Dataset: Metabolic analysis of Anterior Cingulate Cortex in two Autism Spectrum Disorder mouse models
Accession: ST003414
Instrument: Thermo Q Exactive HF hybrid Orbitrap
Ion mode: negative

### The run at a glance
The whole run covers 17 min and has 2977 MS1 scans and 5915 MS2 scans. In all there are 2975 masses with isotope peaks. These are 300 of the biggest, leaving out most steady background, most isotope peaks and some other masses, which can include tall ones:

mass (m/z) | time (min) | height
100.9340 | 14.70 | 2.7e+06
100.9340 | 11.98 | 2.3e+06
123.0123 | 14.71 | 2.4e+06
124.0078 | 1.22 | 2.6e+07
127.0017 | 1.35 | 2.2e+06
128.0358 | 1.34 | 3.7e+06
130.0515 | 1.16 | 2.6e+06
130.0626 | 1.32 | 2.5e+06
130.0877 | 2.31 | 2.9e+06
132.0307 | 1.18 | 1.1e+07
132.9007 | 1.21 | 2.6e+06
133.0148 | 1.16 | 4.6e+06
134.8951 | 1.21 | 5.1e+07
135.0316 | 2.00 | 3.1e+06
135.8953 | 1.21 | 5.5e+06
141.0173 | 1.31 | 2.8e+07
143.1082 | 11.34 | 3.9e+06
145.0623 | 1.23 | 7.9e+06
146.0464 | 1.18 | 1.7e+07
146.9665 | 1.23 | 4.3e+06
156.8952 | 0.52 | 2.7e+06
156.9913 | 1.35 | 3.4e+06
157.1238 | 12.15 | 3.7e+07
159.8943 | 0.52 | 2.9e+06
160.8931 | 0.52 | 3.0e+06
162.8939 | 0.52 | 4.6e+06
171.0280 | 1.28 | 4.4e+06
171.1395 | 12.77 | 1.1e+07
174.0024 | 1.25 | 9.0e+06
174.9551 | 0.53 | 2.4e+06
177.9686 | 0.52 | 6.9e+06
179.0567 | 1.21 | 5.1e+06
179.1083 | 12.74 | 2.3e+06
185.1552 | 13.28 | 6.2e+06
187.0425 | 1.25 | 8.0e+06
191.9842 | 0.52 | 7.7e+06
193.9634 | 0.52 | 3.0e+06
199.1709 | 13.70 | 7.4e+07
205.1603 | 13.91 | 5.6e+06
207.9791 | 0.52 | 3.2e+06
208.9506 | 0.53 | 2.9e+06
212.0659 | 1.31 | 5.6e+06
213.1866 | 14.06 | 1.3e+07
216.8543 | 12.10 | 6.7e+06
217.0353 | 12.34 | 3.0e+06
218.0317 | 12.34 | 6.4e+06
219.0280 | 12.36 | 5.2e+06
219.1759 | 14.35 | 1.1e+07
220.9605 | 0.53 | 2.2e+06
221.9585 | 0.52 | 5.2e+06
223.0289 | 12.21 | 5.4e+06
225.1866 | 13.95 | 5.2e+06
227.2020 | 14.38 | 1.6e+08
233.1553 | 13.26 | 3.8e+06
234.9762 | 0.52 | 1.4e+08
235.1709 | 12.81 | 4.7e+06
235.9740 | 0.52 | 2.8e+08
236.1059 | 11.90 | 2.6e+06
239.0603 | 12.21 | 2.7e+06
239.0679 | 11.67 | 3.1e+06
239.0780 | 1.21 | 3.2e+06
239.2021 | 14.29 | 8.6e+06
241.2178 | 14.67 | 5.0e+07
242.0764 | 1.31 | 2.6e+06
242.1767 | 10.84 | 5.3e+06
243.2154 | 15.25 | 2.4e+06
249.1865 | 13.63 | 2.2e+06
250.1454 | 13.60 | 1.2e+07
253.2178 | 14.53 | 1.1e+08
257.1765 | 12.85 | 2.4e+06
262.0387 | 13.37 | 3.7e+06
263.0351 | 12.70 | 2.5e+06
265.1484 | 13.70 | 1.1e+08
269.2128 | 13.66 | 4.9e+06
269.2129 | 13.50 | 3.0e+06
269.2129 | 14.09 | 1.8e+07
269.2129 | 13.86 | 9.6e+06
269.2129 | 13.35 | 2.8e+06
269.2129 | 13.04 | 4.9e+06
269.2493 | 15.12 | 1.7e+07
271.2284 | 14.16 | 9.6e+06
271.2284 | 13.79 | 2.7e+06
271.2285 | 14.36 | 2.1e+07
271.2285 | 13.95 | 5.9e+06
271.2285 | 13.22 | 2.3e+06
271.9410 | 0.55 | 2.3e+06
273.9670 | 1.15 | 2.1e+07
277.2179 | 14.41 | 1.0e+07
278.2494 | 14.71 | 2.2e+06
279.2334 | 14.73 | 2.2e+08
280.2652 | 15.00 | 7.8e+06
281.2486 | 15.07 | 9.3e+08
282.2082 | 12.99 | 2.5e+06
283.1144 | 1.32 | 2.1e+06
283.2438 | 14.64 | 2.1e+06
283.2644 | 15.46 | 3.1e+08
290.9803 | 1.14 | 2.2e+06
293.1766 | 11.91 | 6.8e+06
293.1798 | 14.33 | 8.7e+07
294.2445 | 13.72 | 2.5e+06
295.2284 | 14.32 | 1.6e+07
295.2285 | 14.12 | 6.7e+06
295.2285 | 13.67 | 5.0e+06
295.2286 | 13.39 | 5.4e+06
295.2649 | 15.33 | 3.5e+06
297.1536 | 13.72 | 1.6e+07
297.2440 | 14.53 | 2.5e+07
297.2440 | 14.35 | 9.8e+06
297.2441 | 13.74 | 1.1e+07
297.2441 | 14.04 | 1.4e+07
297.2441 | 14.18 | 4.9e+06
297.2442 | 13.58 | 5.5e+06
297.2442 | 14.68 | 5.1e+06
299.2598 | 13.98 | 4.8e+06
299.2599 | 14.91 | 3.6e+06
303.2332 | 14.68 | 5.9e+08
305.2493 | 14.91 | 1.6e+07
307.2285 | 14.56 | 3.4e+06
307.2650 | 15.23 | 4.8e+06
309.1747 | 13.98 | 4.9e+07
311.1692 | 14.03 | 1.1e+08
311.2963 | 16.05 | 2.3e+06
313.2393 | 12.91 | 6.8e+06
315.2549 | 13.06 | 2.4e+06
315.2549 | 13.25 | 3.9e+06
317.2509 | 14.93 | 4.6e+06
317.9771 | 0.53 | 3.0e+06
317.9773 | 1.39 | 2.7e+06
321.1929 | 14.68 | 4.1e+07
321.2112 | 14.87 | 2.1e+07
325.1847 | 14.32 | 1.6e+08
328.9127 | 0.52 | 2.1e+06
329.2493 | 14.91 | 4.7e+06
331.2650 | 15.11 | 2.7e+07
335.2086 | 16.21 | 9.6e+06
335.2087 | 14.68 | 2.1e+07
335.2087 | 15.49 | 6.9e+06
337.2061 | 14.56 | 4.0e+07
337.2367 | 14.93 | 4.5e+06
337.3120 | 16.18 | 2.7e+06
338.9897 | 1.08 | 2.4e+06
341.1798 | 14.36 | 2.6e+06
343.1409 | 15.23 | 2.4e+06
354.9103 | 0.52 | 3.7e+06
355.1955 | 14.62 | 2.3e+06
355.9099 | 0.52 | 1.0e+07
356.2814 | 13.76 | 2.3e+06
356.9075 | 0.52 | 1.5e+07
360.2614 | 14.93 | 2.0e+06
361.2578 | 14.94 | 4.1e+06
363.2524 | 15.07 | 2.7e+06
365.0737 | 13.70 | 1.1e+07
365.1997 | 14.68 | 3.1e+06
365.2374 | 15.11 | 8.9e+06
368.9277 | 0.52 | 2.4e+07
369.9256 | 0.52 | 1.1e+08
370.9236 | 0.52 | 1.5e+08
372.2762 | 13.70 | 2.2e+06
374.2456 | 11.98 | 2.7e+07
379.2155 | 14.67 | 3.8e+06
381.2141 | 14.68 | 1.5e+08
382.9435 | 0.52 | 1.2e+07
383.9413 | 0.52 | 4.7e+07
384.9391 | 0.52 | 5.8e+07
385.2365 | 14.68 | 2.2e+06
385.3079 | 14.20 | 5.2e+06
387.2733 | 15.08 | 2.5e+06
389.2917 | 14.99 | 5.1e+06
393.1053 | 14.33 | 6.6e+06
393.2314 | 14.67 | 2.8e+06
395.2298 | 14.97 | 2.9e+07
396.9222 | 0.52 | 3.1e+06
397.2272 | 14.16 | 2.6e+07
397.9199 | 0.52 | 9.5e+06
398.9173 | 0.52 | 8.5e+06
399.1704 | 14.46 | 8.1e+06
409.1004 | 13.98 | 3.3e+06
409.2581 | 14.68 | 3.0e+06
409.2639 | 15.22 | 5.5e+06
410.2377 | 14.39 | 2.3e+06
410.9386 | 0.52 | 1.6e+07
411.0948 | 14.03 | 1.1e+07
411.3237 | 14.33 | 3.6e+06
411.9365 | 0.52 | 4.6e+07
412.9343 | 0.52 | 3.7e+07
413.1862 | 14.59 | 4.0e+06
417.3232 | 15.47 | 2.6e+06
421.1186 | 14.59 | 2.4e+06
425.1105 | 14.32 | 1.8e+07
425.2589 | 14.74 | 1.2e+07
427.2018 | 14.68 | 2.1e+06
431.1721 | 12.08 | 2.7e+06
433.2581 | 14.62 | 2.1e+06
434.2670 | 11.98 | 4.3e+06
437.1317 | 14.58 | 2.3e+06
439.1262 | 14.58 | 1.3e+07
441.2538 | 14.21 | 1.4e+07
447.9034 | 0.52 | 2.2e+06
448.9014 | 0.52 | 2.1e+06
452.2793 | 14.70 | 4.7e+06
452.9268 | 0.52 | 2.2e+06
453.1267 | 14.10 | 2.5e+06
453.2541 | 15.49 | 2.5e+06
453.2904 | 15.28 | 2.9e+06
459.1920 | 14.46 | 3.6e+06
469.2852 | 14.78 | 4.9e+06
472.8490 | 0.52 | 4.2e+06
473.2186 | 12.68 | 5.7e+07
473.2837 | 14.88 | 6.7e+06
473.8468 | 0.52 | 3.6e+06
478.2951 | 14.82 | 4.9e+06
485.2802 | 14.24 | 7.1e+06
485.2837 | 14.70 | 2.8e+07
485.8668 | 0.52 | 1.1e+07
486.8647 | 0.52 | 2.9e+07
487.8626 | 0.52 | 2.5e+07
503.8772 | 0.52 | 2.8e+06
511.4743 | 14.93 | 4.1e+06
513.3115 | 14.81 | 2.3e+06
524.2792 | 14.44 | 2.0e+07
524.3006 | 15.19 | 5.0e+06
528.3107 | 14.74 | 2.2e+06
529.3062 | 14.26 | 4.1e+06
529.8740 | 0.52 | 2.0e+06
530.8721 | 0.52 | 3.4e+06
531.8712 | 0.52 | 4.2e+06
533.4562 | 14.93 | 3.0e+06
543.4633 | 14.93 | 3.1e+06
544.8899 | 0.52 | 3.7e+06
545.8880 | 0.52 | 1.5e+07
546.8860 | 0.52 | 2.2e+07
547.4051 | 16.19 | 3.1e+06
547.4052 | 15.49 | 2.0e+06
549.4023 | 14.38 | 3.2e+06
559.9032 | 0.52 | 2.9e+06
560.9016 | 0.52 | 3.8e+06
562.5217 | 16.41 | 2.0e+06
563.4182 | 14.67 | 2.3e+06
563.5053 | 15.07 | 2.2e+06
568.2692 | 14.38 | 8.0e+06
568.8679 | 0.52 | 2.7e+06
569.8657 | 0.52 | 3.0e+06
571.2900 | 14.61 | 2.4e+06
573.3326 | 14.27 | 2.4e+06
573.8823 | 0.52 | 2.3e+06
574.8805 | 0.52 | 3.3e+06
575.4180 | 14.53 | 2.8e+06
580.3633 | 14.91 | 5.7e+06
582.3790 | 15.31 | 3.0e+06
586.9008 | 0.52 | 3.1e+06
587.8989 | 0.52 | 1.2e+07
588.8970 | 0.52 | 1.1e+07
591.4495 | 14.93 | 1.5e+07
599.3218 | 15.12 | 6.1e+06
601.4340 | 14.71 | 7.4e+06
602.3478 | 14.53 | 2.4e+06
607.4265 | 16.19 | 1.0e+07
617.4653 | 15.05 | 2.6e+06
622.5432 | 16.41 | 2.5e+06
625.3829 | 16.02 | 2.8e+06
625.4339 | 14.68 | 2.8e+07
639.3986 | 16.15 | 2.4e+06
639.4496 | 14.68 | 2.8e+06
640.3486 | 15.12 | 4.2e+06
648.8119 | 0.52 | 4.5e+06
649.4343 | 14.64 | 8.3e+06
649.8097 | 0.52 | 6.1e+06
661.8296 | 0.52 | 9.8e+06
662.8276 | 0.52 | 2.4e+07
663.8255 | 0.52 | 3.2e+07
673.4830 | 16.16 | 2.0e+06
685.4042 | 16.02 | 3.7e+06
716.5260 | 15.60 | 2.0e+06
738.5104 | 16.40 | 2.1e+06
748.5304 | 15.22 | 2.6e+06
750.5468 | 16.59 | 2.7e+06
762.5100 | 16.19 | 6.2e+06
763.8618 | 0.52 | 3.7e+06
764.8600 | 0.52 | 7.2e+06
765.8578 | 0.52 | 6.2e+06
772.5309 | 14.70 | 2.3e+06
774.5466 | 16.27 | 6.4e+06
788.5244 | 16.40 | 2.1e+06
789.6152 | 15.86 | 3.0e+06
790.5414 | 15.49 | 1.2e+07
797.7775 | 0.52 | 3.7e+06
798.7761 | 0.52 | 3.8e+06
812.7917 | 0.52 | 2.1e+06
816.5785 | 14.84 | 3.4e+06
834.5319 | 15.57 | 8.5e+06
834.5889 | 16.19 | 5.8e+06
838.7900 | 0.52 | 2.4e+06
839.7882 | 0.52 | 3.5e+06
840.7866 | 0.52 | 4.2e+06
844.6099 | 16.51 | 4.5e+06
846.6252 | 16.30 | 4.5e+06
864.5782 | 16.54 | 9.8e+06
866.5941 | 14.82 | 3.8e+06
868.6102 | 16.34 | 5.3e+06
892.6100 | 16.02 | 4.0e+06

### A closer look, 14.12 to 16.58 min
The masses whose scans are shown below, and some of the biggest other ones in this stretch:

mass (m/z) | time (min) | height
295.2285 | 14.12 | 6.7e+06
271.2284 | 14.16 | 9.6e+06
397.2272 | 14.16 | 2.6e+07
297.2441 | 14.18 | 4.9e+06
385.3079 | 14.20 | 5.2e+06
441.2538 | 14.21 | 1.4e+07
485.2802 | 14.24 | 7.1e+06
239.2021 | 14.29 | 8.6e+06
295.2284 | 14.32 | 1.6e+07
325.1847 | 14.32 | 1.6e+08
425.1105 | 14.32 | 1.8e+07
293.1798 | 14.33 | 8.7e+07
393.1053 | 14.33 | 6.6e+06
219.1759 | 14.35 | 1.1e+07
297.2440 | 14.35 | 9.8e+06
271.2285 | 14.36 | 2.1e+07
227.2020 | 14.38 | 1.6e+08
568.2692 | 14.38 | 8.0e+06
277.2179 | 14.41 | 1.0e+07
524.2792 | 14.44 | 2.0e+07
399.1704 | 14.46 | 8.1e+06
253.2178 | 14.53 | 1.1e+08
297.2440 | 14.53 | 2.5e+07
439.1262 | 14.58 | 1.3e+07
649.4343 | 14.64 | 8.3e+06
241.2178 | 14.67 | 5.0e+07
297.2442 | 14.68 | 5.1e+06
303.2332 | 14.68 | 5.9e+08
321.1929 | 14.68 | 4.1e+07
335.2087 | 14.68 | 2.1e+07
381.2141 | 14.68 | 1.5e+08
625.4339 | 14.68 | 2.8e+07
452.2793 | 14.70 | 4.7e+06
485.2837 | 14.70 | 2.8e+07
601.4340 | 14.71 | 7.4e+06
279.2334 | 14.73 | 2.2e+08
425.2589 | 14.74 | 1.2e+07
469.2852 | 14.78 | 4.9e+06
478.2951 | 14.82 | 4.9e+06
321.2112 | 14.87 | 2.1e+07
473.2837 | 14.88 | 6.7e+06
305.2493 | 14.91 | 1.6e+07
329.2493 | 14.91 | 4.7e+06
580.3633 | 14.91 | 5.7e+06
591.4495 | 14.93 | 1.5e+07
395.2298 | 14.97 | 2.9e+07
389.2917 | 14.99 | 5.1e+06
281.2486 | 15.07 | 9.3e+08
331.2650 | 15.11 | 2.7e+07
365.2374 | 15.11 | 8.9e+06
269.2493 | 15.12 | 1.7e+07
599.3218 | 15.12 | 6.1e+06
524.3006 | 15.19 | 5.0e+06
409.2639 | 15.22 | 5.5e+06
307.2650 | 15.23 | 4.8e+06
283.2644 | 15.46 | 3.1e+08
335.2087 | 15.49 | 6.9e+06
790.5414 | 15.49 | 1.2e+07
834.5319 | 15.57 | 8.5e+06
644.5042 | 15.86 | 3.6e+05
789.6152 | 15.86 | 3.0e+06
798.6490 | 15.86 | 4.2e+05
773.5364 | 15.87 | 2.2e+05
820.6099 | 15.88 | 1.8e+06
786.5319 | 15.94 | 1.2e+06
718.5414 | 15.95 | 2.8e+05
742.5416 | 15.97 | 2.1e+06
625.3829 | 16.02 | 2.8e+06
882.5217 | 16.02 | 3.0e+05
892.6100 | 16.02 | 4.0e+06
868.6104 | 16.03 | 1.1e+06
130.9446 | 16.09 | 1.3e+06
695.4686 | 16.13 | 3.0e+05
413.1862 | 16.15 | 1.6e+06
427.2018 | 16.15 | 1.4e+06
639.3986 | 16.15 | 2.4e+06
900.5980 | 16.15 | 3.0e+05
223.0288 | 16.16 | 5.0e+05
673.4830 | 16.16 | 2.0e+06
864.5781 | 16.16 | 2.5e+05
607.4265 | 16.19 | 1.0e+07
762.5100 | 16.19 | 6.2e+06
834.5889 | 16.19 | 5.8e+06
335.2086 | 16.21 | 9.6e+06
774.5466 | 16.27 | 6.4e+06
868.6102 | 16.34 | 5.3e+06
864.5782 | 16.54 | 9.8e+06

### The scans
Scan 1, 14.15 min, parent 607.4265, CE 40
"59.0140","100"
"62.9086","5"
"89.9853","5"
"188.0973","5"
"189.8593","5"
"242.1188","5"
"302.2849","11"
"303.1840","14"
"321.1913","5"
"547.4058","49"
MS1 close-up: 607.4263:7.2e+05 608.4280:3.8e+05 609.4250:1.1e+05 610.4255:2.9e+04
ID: Losses from the precursor: C2H4O2 to 547.4058.

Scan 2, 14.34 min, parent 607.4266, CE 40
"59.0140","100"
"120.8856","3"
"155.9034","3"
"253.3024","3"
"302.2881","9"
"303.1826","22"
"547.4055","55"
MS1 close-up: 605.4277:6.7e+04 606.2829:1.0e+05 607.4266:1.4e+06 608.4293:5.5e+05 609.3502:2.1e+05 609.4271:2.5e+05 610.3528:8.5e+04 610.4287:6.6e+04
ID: Losses from the precursor: C2H4O2 to 547.4055.

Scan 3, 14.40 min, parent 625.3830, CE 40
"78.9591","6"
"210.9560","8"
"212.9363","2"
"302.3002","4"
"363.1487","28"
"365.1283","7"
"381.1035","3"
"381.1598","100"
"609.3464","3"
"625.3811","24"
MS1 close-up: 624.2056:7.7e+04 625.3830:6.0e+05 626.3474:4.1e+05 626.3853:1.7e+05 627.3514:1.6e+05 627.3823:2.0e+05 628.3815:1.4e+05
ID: Candidate ion formulas, none certain: C33H58N2O5PS- 0.19.

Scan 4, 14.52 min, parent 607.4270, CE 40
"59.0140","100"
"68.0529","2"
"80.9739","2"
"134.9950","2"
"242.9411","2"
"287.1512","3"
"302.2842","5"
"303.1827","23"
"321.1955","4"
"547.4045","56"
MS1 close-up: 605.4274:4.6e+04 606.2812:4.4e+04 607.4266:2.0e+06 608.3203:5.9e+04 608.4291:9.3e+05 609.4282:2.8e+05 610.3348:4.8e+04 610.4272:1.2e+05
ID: Losses from the precursor: C2H4O2 to 547.4045. Candidate ion formulas, none certain: C32H63O8S- 0.09.

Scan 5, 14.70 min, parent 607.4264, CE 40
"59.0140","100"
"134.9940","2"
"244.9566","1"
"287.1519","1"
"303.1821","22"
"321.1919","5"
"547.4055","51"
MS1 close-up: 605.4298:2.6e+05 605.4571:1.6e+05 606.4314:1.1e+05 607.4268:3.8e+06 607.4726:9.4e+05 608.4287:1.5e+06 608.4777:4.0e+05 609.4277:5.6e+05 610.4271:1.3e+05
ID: Formula only (level 4): ion C32H63O8S-; adduct uncertain.
Fragment ions: 547.4055 C30H59O6S- (loss of C2H4O2); 321.1919 C15H29O7-; 303.1821 C15H27O6-; 59.0140 C2H3O2-

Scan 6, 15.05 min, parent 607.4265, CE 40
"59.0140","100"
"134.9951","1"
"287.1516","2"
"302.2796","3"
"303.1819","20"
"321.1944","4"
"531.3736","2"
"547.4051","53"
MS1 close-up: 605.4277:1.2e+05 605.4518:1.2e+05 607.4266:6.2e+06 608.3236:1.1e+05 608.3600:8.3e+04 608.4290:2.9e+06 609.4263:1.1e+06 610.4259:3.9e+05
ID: Losses from the precursor: C2H4O2 to 547.4051.

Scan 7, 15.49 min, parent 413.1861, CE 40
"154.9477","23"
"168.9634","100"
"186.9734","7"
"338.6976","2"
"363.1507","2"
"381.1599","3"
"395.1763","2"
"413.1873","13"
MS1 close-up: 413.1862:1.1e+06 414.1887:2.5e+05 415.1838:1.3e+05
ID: Candidate ion formulas, none certain: C17H33O9S- 0.16.

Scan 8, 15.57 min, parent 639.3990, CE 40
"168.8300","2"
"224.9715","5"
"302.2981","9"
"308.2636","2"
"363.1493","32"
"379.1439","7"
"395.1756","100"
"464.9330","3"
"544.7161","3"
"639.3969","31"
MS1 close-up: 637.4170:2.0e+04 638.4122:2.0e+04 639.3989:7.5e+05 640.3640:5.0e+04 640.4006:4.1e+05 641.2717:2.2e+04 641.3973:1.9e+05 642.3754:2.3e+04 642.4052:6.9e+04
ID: Candidate ion formulas, none certain: C32H63O8S2- 0.26.

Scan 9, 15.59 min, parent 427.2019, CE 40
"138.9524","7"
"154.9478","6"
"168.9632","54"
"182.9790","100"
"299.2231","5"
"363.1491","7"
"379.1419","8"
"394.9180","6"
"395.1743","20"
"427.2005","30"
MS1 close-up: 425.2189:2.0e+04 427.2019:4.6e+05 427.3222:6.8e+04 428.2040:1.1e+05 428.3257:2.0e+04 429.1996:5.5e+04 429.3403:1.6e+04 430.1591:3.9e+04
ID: Candidate ion formulas, none certain: C18H35O9S- 0.16.

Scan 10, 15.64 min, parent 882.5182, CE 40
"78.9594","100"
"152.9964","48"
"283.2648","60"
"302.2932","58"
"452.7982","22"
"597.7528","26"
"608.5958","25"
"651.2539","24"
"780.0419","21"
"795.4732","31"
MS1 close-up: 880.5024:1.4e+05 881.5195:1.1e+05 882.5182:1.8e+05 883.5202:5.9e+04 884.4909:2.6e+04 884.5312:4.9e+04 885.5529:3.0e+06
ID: Ion formula probably C46H77NO13P-. A better scan would help confirm this.
Fragment ions: 283.2648 C18H35O2-; 152.9964 C3H6O5P-; 78.9594 O3P-

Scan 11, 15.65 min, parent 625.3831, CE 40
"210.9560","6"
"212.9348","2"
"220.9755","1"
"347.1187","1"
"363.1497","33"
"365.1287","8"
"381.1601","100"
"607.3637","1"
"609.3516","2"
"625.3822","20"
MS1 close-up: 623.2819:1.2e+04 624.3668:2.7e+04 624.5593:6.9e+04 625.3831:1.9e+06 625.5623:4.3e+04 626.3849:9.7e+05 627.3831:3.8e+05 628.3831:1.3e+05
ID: Candidate ion formulas, none certain: C31H61O8S2- 0.14.

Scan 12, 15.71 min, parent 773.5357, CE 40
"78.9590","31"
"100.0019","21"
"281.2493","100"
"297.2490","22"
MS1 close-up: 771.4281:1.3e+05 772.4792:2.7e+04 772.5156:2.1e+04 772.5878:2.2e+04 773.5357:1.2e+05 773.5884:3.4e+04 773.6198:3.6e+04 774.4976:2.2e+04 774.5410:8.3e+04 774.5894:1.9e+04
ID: Likely formula C42H79O10P ([M-H]-, ion C42H78O10P-). Likely class: Glycerophospholipids.
Fragment ions: 281.2493 C18H33O2-; 78.9590 O3P-

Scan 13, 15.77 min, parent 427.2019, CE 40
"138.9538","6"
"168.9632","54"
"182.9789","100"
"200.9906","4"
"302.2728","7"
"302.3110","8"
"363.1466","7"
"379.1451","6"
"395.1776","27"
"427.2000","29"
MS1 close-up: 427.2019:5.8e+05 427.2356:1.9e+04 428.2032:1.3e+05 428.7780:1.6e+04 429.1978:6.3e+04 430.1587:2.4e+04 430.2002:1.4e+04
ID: Candidate ion formulas, none certain: C18H35O9S- 0.20.

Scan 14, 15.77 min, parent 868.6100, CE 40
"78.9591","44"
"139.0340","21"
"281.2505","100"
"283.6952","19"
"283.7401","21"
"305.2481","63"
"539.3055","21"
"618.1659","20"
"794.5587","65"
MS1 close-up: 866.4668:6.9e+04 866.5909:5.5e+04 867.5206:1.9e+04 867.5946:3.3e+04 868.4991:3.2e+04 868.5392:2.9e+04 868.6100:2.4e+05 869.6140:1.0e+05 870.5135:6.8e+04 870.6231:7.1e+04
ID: Composition C48H87NO10P-; not identified further.

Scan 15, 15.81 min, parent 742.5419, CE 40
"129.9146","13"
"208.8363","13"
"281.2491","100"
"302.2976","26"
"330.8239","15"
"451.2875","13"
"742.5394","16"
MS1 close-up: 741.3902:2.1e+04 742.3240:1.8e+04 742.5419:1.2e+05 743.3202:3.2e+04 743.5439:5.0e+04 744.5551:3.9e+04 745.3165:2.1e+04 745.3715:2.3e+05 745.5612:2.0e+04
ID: Likely formula C41H78NO8P ([M-H]-, ion C41H77NO8P-). Likely class: Glycerophospholipids.
Fragment ions: 742.5394 C41H77NO8P- (precursor); 451.2875 C25H42NO4P-•; 281.2491 C18H33O2-

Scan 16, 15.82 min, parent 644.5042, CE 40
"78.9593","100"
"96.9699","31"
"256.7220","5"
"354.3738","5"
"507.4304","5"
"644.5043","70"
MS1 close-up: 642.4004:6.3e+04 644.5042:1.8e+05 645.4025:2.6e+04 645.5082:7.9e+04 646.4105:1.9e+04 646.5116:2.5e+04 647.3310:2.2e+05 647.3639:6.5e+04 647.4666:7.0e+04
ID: Likely the lipid CerP 36:1;O2 (C36H72NO6P, [M-H]-).
Fragment ions: 644.5043 C36H71NO6P- (precursor); 96.9699 H2O4P-; 78.9593 O3P-

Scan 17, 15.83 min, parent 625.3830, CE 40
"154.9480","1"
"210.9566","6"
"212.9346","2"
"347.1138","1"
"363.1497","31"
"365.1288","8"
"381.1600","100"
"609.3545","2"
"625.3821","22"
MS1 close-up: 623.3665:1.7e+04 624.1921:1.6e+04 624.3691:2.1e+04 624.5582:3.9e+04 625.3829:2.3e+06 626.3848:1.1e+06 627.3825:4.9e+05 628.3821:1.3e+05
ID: Candidate ion formulas, none certain: C31H61O8S2- 0.20.

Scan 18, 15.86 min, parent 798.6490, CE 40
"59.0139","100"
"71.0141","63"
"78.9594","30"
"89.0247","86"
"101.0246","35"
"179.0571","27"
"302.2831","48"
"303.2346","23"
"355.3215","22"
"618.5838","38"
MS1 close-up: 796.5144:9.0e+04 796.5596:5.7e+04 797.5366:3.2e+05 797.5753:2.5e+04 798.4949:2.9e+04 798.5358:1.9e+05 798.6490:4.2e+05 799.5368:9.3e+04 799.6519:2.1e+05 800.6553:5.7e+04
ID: Lipid HexCer 40:1;O3 (C46H89NO9, [M-H]-); chains and positions are not fixed.
Fragment ions: 618.5838 C40H76NO3-; 303.2346 C20H31O2-; 179.0571 C6H11O6-; 101.0246 C4H5O3-; 89.0247 C3H5O3-; 71.0141 C3H3O2-; 59.0139 C2H3O2-

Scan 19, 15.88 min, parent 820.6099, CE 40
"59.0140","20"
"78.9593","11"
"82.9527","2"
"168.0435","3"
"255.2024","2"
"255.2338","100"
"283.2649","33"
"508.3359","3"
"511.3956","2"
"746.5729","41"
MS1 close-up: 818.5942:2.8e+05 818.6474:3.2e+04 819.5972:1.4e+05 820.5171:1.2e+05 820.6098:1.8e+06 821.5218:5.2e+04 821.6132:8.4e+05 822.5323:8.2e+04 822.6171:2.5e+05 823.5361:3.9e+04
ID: Fragments are those of a phosphatidylcholine. Mass fits PC 16:0_18:0, C42H84NO8P, as [M+CH3COO]-.
Fragment ions: 746.5729 C41H81NO8P- (loss of C3H6O2); 283.2649 C18H35O2-; 255.2338 C16H31O2-; 78.9593 O3P-; 59.0140 C2H3O2-

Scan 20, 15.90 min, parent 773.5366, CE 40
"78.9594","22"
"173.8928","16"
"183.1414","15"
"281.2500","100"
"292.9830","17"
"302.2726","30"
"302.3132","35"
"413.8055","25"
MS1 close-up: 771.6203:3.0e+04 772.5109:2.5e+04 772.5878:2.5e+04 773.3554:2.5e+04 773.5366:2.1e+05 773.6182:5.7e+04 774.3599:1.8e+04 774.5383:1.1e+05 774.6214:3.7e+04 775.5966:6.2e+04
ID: Ion formula probably C42H78O10P-.

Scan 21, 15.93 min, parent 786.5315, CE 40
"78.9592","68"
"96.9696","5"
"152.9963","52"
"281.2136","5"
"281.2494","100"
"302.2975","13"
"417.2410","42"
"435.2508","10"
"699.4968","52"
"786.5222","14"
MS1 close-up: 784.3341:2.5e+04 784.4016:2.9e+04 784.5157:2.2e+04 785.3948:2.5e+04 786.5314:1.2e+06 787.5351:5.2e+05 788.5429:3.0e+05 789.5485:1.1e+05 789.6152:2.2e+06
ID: [M-H]- of PS 18:1_18:1, C42H78NO10P (rule-based lipid annotation). Double-bond positions are not determined.
Fragment ions: 786.5222 C42H77NO10P- (precursor); 281.2494 C18H33O2-; 281.2136 C17H29O3-; 152.9963 C3H6O5P-; 96.9696 H2O4P-; 78.9592 O3P-

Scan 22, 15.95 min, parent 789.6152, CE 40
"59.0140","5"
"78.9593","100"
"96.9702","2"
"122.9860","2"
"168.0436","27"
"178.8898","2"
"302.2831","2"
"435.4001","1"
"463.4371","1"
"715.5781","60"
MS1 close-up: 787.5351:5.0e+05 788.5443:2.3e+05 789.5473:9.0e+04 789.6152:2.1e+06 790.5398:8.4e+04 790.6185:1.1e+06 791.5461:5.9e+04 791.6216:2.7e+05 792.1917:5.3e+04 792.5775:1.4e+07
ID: Lipid SM 36:1;O2 (C41H83N2O6P, [M+CH3COO]-); chains and positions are not fixed.
Fragment ions: 715.5781 C40H80N2O6P- (loss of C3H6O2); 168.0436 C4H11NO4P-; 78.9593 O3P-; 59.0140 C2H3O2-

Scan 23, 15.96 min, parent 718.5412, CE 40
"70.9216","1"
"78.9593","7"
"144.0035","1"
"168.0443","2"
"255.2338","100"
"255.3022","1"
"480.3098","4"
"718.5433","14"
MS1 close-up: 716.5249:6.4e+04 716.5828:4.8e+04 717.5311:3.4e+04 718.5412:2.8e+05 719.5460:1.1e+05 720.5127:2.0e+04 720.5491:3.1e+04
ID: Composition C39H77NO8P-; not identified further. Likely class: Glycerophospholipids.
Fragment ions: 718.5433 C39H77NO8P- (precursor); 255.2338 C16H31O2-; 78.9593 O3P-

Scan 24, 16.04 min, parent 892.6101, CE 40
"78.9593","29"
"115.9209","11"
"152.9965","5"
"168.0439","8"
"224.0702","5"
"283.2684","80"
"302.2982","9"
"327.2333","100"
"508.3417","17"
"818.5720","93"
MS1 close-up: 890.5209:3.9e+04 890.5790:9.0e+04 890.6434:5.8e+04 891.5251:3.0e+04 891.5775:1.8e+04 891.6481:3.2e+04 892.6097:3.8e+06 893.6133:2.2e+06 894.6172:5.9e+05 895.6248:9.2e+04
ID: Likely formula C48H84NO8P ([M+CH3COO]-, ion C50H87NO10P-). Likely class: Glycerophospholipids.
Fragment ions: 818.5720 C47H81NO8P- (loss of C3H6O2); 508.3417 C25H51NO7P-; 327.2333 C22H31O2-; 224.0702 C7H15NO5P-; 168.0439 C4H11NO4P-; 152.9965 C3H6O5P-; 78.9593 O3P-

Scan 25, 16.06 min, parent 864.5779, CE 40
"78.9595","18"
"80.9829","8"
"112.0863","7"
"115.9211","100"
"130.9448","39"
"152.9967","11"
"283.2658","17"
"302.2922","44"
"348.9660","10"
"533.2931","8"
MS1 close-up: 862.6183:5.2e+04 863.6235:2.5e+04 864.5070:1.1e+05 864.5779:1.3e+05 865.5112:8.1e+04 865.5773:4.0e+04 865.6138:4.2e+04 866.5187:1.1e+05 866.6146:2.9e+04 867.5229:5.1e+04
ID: Ion formula probably C48H83NO10P-. A better scan would help confirm this. Much of the strong signal is not assigned to this ion.

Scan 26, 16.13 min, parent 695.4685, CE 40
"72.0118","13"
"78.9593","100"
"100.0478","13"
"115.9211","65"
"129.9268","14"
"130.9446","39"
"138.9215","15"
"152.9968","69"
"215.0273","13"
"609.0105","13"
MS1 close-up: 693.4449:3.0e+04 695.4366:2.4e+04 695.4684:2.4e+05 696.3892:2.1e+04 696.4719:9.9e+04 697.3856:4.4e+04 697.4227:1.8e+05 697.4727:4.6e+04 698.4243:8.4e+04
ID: Tentatively the lipid PA 36:4 (C39H69O8P, [M-H]-).
Fragment ions: 152.9968 C3H6O5P-; 78.9593 O3P-

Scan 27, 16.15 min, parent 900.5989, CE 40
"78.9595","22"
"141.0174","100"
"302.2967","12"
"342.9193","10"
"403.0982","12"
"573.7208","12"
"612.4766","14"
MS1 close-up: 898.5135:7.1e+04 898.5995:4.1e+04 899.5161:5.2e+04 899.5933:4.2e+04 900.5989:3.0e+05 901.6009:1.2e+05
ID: Ion formula probably C48H87NO12P-. Another ion of the same compound would help confirm this. Much of the strong signal is not assigned to this ion.

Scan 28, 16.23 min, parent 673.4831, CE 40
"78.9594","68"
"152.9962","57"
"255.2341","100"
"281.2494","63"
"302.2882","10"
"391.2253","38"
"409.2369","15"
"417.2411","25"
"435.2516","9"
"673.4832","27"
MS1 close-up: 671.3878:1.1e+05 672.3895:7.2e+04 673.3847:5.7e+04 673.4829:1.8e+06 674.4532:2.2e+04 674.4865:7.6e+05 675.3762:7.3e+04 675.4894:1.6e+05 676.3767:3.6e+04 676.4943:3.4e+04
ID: Lipid: PA 16:0_18:1 (C37H71O8P, [M-H]-).
Fragment ions: 673.4832 C37H70O8P- (precursor); 435.2516 C21H40O7P-; 417.2411 C21H38O6P-; 409.2369 C19H38O7P-; 281.2494 C18H33O2-; 255.2341 C16H31O2-; 152.9962 C3H6O5P-; 78.9594 O3P-

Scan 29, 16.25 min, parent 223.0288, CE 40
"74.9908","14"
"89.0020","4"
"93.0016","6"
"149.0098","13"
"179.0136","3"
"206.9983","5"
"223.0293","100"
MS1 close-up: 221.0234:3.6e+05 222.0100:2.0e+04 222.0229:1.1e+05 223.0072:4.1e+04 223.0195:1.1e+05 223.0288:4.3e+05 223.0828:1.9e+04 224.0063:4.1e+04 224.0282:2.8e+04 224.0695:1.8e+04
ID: Candidate ion formulas, none certain: C7H11O6S- 0.51. The first would be C7H12O6S as [M-H]-. Under C7H11O6S-: assigned ions: 206.9983 C6H7O6S-, 149.0098 C4H5O6-, 93.0016 C2H5O2S-, 74.9908 C2H3OS-.

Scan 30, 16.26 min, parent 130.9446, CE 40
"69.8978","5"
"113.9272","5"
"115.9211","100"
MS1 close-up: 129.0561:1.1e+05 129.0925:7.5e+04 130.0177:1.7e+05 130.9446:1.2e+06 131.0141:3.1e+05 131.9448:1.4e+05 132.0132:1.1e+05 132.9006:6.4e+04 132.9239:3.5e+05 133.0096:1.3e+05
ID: Reads as inorganic or metal-containing ion. A better scan would help confirm this.

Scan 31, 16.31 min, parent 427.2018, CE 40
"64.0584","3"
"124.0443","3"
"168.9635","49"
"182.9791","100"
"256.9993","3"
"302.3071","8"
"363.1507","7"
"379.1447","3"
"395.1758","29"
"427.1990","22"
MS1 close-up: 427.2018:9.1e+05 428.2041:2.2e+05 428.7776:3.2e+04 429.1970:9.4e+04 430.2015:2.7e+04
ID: Losses from the precursor: CH4O to 395.1758. Candidate ion formulas, none certain: C18H35O9S- 0.32.

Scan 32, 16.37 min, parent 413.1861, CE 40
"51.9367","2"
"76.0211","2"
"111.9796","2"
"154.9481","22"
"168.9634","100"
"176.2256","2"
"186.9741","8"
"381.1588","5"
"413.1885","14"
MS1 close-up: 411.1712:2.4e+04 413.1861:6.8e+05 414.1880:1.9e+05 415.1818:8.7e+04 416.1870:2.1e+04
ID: Candidate ion formulas, none certain: C17H33O9S- 0.14.

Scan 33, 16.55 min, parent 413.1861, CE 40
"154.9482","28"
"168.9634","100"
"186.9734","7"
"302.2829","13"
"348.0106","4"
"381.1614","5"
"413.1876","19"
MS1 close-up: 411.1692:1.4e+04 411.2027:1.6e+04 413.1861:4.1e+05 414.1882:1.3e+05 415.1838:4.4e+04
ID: Candidate ion formulas, none certain: C17H33O9S- 0.09.

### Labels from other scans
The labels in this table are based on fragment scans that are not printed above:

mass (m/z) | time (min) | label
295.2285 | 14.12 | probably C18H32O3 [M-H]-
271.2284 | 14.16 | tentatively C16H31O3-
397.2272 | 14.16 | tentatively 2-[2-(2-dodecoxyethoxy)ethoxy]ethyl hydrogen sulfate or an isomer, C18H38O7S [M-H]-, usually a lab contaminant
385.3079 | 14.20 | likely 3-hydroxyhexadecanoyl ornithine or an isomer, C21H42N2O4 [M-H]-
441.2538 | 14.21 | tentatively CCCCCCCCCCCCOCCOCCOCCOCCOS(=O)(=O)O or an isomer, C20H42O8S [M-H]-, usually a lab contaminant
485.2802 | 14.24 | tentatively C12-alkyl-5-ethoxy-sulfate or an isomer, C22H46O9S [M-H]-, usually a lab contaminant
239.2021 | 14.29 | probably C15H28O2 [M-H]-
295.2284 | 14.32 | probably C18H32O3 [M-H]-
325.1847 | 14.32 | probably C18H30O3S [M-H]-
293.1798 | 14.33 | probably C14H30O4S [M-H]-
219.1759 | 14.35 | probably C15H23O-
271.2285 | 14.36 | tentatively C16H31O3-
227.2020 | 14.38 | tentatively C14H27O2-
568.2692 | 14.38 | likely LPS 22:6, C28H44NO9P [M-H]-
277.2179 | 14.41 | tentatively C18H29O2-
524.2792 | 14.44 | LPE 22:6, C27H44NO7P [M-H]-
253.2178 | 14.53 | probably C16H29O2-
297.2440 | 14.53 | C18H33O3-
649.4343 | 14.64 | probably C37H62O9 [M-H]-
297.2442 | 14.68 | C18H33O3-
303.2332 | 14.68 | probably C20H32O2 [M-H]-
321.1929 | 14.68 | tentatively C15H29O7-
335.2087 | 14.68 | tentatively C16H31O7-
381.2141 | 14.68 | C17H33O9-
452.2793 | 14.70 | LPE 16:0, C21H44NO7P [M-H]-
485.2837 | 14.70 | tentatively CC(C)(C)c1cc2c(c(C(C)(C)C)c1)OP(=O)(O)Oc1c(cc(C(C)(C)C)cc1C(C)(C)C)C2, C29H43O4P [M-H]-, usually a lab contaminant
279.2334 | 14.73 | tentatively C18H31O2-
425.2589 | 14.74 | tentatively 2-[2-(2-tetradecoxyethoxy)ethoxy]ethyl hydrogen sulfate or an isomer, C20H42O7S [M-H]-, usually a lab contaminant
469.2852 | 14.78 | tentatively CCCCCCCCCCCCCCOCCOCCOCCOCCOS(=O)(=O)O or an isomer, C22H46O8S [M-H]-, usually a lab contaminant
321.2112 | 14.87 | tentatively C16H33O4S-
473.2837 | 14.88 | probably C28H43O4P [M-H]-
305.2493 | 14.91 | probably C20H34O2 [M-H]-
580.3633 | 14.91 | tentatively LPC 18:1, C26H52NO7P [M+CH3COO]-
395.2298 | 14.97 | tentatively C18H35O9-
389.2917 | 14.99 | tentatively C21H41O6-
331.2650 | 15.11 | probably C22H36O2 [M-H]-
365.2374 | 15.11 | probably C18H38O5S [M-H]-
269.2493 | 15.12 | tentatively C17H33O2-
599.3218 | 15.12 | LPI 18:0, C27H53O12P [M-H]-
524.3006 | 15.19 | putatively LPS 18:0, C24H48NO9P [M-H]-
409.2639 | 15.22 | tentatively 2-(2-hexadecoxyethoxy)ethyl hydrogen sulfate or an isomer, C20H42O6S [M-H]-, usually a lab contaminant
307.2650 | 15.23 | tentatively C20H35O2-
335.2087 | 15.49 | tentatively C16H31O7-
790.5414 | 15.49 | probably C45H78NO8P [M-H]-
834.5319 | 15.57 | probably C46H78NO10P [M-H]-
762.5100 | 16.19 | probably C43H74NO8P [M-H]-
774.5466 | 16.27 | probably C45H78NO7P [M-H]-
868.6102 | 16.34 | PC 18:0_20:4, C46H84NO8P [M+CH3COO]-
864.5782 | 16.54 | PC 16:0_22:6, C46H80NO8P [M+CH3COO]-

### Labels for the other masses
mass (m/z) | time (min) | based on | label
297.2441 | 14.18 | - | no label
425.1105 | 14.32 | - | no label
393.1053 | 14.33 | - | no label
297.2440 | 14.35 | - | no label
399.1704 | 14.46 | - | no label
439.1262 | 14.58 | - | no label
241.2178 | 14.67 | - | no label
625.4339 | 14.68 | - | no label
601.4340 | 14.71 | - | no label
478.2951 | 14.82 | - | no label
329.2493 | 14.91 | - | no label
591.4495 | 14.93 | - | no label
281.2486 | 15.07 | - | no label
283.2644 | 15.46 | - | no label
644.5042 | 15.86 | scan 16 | likely CerP 36:1;O2, C36H72NO6P [M-H]-
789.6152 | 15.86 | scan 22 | SM 36:1;O2, C41H83N2O6P [M+CH3COO]-
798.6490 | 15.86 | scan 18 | HexCer 40:1;O3, C46H89NO9 [M-H]-
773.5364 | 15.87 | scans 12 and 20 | probably C42H79O10P [M-H]-
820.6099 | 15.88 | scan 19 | PC 16:0_18:0, C42H84NO8P [M+CH3COO]-
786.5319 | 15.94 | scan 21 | PS 18:1_18:1, C42H78NO10P [M-H]-
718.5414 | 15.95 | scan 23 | C39H77NO8P-
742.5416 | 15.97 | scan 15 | probably C41H78NO8P [M-H]-
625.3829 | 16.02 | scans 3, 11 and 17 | no label
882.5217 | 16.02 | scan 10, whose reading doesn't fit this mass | no label
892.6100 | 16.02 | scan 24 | probably C48H84NO8P [M+CH3COO]-
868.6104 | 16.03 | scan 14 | probably C48H87NO10P-
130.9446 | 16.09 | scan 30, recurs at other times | probably an inorganic or metal-containing ion (perhaps background, or a peak's tail)
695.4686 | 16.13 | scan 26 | tentatively PA 36:4, C39H69O8P [M-H]-
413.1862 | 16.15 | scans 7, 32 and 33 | no label
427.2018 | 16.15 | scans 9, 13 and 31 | no label
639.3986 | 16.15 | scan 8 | no label
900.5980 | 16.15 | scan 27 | tentatively C48H87NO12P- (the spectrum may be mixed)
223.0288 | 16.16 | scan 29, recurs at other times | no label (perhaps background, or a peak's tail)
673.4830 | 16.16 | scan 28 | PA 16:0_18:1, C37H71O8P [M-H]-
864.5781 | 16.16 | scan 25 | tentatively C48H83NO10P- (the spectrum may be mixed)
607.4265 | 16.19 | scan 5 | C32H63O8S-
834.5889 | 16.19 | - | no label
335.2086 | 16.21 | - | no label